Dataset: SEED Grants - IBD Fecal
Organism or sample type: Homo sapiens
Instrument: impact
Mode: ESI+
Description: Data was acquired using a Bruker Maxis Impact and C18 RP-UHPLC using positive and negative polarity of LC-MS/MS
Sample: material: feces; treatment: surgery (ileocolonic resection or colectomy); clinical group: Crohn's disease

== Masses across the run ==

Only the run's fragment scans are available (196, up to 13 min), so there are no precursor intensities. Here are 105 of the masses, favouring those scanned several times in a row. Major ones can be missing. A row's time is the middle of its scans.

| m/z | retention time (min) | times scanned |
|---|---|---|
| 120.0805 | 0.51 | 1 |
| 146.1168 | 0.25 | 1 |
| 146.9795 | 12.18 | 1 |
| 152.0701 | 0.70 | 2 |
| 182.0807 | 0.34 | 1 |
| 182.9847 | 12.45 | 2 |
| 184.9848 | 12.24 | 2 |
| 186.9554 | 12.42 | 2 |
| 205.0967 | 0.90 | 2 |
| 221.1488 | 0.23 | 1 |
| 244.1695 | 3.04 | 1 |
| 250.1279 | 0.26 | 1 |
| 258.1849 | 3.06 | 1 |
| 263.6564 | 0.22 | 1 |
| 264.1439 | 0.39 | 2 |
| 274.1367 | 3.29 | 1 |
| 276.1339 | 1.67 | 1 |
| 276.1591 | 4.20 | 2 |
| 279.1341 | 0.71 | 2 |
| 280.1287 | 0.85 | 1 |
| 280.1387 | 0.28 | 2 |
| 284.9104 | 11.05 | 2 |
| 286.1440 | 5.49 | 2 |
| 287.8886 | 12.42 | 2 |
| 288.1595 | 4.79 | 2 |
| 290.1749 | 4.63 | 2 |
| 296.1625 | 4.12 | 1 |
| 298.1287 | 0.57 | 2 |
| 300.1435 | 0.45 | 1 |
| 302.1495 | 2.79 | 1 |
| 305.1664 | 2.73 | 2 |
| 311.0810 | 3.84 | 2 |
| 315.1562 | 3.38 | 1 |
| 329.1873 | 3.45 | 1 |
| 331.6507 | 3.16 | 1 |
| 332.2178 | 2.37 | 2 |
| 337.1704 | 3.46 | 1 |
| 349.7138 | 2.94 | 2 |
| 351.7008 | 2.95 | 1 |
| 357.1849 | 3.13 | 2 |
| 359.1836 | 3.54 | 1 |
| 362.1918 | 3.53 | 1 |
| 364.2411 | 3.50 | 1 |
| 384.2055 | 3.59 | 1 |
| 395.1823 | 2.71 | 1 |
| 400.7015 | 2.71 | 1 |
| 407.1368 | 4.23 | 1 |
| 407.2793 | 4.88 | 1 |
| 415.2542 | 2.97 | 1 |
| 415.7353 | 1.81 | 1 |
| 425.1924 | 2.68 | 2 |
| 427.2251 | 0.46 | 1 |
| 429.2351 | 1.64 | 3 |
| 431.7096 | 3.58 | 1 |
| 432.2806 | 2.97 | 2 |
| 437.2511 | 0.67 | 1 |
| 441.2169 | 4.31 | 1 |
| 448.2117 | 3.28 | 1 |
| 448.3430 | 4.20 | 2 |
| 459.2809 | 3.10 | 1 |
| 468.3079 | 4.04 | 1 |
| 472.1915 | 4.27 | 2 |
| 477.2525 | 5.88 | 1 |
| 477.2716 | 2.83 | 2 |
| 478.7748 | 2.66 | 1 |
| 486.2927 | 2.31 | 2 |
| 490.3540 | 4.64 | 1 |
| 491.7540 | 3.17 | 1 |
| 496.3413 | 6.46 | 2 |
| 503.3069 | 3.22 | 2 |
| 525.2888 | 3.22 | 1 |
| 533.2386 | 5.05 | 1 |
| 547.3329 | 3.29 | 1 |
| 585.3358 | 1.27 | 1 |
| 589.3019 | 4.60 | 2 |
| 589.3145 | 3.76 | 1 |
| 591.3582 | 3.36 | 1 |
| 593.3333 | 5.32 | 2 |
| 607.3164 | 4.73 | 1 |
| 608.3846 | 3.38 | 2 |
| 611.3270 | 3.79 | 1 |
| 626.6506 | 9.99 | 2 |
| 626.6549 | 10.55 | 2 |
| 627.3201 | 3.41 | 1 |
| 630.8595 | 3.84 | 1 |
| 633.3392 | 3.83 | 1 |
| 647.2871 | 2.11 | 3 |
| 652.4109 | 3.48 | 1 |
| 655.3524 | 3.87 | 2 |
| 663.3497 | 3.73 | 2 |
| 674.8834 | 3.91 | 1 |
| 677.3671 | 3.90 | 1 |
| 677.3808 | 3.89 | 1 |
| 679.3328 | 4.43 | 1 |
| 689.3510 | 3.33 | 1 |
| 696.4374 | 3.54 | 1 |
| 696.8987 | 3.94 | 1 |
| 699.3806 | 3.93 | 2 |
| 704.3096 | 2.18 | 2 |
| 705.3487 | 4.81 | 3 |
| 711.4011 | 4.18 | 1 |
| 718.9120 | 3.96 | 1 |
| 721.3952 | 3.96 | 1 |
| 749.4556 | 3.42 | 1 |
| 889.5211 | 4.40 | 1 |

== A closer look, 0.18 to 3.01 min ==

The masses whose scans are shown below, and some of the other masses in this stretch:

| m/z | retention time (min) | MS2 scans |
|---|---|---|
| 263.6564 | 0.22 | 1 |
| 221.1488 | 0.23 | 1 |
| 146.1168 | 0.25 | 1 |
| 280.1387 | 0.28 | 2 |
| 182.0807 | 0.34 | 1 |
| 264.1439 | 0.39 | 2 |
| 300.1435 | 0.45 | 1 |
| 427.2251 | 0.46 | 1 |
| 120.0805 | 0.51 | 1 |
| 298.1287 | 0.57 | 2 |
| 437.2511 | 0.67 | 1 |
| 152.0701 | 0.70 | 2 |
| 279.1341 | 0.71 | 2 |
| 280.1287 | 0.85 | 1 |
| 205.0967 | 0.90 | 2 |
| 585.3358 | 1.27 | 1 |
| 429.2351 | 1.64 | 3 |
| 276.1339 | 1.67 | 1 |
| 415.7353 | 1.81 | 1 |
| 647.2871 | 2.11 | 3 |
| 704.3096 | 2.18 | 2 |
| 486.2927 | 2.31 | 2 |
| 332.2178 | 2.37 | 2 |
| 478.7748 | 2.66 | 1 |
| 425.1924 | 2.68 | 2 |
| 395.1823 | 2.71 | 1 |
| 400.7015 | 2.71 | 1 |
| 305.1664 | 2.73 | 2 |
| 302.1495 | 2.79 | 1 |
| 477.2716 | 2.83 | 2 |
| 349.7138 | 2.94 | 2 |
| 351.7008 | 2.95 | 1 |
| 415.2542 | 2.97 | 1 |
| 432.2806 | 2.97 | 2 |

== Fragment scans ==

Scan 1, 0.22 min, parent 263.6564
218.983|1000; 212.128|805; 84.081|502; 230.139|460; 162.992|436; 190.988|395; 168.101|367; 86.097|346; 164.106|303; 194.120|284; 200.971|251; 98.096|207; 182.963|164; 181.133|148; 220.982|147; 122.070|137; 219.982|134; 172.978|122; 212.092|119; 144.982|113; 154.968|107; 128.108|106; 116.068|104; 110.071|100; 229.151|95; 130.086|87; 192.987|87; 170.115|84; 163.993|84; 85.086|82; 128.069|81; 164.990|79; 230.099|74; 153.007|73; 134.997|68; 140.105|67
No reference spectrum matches. Formula: undetermined.

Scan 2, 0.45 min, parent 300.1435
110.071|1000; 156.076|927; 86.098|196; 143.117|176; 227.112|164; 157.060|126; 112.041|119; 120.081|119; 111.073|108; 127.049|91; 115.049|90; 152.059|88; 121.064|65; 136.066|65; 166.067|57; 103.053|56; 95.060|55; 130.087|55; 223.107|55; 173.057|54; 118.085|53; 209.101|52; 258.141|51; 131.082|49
The ion is C14H22NO6+. This scan alone may not settle the call. Much of the strong signal is not assigned to this ion.

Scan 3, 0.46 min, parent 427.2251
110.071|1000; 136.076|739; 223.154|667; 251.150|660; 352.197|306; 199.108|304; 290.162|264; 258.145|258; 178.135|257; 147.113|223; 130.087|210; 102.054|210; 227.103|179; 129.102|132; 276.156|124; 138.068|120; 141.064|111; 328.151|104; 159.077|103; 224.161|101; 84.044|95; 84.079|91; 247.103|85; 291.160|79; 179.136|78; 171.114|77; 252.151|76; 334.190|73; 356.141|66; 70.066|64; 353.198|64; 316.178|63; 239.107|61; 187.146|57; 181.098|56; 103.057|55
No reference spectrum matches. Formula: undetermined. By mass alone: 136.076 C8H10NO+, 129.102 C6H13N2O+, 84.044 C4H6NO+.

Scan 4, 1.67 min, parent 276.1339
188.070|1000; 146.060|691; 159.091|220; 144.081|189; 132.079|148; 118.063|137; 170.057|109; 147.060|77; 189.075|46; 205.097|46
[M+H]+ of C14H17N3O3; probably Alanyl-tryptophan, CC(N)C(=O)NC(Cc1c[nH]c2ccccc12)C(=O)O or a near isomer. Confidence 0.71. Likely class: Carboxylic acids and derivatives.
Peak assignments: 144.081: C10H10N+; 146.060: C9H8NO+; 159.091: C10H11N2+; 188.070: C11H10NO2+ loss of C3H8N2O; 205.097: C11H13N2O2+ loss of C3H5NO

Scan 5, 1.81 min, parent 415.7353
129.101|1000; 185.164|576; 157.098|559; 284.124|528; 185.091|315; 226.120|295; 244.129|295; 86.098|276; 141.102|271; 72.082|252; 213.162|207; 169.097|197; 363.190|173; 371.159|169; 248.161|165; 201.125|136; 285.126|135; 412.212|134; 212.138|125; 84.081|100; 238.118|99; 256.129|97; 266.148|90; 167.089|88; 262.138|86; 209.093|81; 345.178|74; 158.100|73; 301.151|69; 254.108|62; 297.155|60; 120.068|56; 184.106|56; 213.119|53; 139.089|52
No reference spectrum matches. Formula: undetermined. By mass alone: 141.102 C7H13N2O+, 84.081 C5H10N+.

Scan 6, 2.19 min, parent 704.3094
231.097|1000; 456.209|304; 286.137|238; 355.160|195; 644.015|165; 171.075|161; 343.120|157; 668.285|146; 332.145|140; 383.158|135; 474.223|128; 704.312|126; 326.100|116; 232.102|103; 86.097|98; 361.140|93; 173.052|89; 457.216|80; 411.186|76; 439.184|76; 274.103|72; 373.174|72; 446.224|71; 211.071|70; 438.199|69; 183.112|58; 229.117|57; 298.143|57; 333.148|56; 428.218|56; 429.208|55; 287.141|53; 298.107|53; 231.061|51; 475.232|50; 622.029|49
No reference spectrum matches. Formula: undetermined. Mass differences fit 2 H2O to 668.285. By mass alone: 171.075 C7H11N2O3+.

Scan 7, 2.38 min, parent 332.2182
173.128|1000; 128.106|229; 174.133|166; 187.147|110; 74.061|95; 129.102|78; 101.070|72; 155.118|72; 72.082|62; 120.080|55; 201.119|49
Likely formula C15H29N3O5 ([M+H]+, ion C15H30N3O5+). Confidence 0.99. Likely class: Carboxylic acids and derivatives.
Ranked candidates for C15H29N3O5 [M+H]+: 19% Thr-Val-Ile, CCC(C)C(NC(=O)C(NC(=O)C(N)C(C)O)C(C)C)C(=O)O; 17% Thr-Val-Leu, CC(C)CC(NC(=O)C(NC(=O)C(N)C(C)O)C(C)C)C(=O)O; 64% not listed
Peak assignments: 74.061: C3H8NO+; 120.080: C8H10N+; 128.106: C7H14NO+; 129.102: C6H13N2O+; 155.118: C8H15N2O+; 173.128: C8H17N2O2+; 187.147: C14H19+

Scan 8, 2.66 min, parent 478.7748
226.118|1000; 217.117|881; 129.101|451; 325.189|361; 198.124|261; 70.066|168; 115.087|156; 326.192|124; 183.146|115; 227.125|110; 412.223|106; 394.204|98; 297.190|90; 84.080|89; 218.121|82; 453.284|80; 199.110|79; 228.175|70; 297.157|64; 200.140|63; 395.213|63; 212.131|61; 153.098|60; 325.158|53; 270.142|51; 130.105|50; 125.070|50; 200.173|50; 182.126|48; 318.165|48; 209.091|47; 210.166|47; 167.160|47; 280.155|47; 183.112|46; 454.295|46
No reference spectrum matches. Formula: undetermined. By mass alone: 115.087 C5H11N2O+, 84.080 C5H10N+.

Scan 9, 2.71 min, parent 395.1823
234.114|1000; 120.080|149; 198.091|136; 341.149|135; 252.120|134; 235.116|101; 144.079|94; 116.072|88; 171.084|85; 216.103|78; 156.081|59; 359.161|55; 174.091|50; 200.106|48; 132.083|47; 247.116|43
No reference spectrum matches. Formula: undetermined. Mass differences fit 3 H2O to 341.149. By mass alone: 156.081 C11H10N+, 120.080 C8H10N+.

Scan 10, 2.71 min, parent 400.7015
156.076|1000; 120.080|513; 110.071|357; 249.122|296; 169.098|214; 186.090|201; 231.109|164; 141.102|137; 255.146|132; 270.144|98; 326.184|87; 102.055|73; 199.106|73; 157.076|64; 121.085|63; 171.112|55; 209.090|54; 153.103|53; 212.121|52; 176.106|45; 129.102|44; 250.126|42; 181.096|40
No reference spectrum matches. Formula: undetermined. By mass alone: 157.076 C10H9N2+, 141.102 C7H13N2O+, 120.080 C8H10N+, 110.071 C5H8N3+, 102.055 C4H8NO2+.

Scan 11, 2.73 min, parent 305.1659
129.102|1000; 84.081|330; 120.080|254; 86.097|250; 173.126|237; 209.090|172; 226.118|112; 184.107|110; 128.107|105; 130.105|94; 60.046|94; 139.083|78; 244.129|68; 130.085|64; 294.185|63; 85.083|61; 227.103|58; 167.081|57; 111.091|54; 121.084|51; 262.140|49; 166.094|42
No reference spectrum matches. Formula: undetermined. By mass alone: 129.102 C6H13N2O+, 128.107 C7H14NO+, 120.080 C8H10N+, 111.091 C6H11N2+.

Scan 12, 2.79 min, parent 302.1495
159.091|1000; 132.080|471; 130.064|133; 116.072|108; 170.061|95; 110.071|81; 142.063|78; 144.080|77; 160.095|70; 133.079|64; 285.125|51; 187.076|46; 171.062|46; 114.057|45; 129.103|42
[M+H]+ of C16H19N3O3; probably trp-pro, NC(Cc1c[nH]c2ccccc12)C(=O)N1CCCC1C(=O)O or a near isomer. Confidence 0.84. Likely class: Carboxylic acids and derivatives.
Peak assignments: 110.071: C5H8N3+; 130.064: C9H8N+; 132.080: C9H10N+; 144.080: C10H10N+; 159.091: C10H11N2+

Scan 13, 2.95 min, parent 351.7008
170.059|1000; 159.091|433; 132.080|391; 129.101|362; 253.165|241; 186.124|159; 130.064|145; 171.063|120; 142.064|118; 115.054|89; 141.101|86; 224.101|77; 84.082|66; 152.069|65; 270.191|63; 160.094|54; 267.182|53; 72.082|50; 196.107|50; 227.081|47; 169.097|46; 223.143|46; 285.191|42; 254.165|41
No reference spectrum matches. Formula: undetermined. By mass alone: 142.064 C10H8N+, 132.080 C9H10N+, 130.064 C9H8N+, 115.054 C9H7+.

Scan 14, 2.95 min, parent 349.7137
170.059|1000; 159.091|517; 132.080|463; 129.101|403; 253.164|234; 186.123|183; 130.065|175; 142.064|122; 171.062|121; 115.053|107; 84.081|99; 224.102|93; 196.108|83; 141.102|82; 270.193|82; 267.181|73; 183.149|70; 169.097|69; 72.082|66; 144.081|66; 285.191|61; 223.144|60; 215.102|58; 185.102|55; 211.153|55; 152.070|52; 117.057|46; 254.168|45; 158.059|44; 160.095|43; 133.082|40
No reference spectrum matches. Formula: undetermined. By mass alone: 144.081 C10H10N+, 142.064 C10H8N+, 132.080 C9H10N+, 130.065 C9H8N+, 115.053 C9H7+, 84.081 C5H10N+.

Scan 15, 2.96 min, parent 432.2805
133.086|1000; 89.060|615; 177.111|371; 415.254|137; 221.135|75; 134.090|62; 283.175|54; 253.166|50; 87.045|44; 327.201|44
[M+NH4]+ of C18H38O10, probably Nonaethylene glycol, OCCOCCOCCOCCOCCOCCOCCOCCOCCO. Confidence 0.86. Likely class: Organooxygen compounds.
Ranked candidates for C18H38O10 [M+NH4]+: 86% Nonaethylene glycol, OCCOCCOCCOCCOCCOCCOCCOCCOCCO; 14% not listed
Peak assignments: 89.060: C4H9O2+ from *CCOCCO; 133.086: C6H13O3+ from *CCOCCOCCO; 177.111: C8H17O4+ from *CCOCCOCCOCCO; 283.175: C12H27O7+ from *OCCOCCOCCOCCOCCOCCO; 327.201: C14H31O8+ from *OCCOCCOCCOCCOCCOCCOCCO; 415.254: C18H39O10+ loss of NH3

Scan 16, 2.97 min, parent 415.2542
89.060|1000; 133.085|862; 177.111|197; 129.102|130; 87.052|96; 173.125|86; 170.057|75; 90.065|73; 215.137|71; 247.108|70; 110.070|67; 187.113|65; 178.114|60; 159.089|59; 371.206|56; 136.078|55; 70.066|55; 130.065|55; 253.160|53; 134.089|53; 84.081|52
Comes out with scan 15, and together they fit one molecule, C18H38O10, as [M+NH4]+ there and [M+H]+ here. Going by this scan only: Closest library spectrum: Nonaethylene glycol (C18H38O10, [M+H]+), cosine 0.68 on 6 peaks; too weak to name it. Formula: undetermined. By mass alone: 130.065 C9H8N+, 110.070 C5H8N3+, 89.060 C4H9O2+, 84.081 C5H10N+.

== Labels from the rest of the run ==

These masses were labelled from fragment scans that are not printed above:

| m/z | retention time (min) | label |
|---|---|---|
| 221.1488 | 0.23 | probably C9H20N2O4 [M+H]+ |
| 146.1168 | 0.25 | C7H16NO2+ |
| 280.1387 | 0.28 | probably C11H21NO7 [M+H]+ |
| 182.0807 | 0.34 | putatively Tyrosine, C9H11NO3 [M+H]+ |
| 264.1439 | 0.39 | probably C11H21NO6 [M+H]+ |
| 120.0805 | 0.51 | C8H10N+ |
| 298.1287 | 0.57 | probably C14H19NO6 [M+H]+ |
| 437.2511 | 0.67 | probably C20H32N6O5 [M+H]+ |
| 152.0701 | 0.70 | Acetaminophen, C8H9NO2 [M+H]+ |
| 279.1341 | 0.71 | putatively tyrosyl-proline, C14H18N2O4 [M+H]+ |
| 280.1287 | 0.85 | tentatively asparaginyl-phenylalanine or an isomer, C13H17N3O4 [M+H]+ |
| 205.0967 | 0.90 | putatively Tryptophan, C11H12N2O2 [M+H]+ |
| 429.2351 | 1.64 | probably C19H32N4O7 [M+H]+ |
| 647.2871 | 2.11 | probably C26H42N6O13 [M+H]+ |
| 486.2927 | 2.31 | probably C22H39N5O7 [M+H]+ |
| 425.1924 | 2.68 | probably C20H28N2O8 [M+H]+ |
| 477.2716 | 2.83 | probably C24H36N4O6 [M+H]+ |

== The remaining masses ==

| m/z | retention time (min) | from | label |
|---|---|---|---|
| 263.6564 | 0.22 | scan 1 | unknown |
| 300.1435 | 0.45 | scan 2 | probably C14H22NO6+ (the spectrum may be mixed) |
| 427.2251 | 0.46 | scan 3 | unknown |
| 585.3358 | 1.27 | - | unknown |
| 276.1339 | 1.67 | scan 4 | likely Alanyl-tryptophan or an isomer, C14H17N3O3 [M+H]+ |
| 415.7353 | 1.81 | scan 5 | unknown |
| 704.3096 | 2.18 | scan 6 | unknown |
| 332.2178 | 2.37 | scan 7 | probably C15H29N3O5 [M+H]+ |
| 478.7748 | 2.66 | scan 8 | unknown |
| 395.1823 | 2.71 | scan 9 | unknown |
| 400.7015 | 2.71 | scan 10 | unknown |
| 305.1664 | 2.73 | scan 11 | unknown |
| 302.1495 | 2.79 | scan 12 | likely trp-pro or an isomer, C16H19N3O3 [M+H]+ |
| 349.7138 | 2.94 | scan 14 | unknown |
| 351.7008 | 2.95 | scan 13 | unknown |
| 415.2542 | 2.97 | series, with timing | probably [M+H]+ of the molecule that gives 432.2806 (likely Nonaethylene glycol), usually a lab contaminant |
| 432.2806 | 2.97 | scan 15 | likely Nonaethylene glycol, C18H38O10 [M+NH4]+, usually a lab contaminant |

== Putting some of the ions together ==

- At 2.97 min, 2 masses probably come from one molecule, likely Nonaethylene glycol (C18H38O10), usually a lab contaminant: 432.2806 [M+NH4]+ and 415.2542 [M+H]+.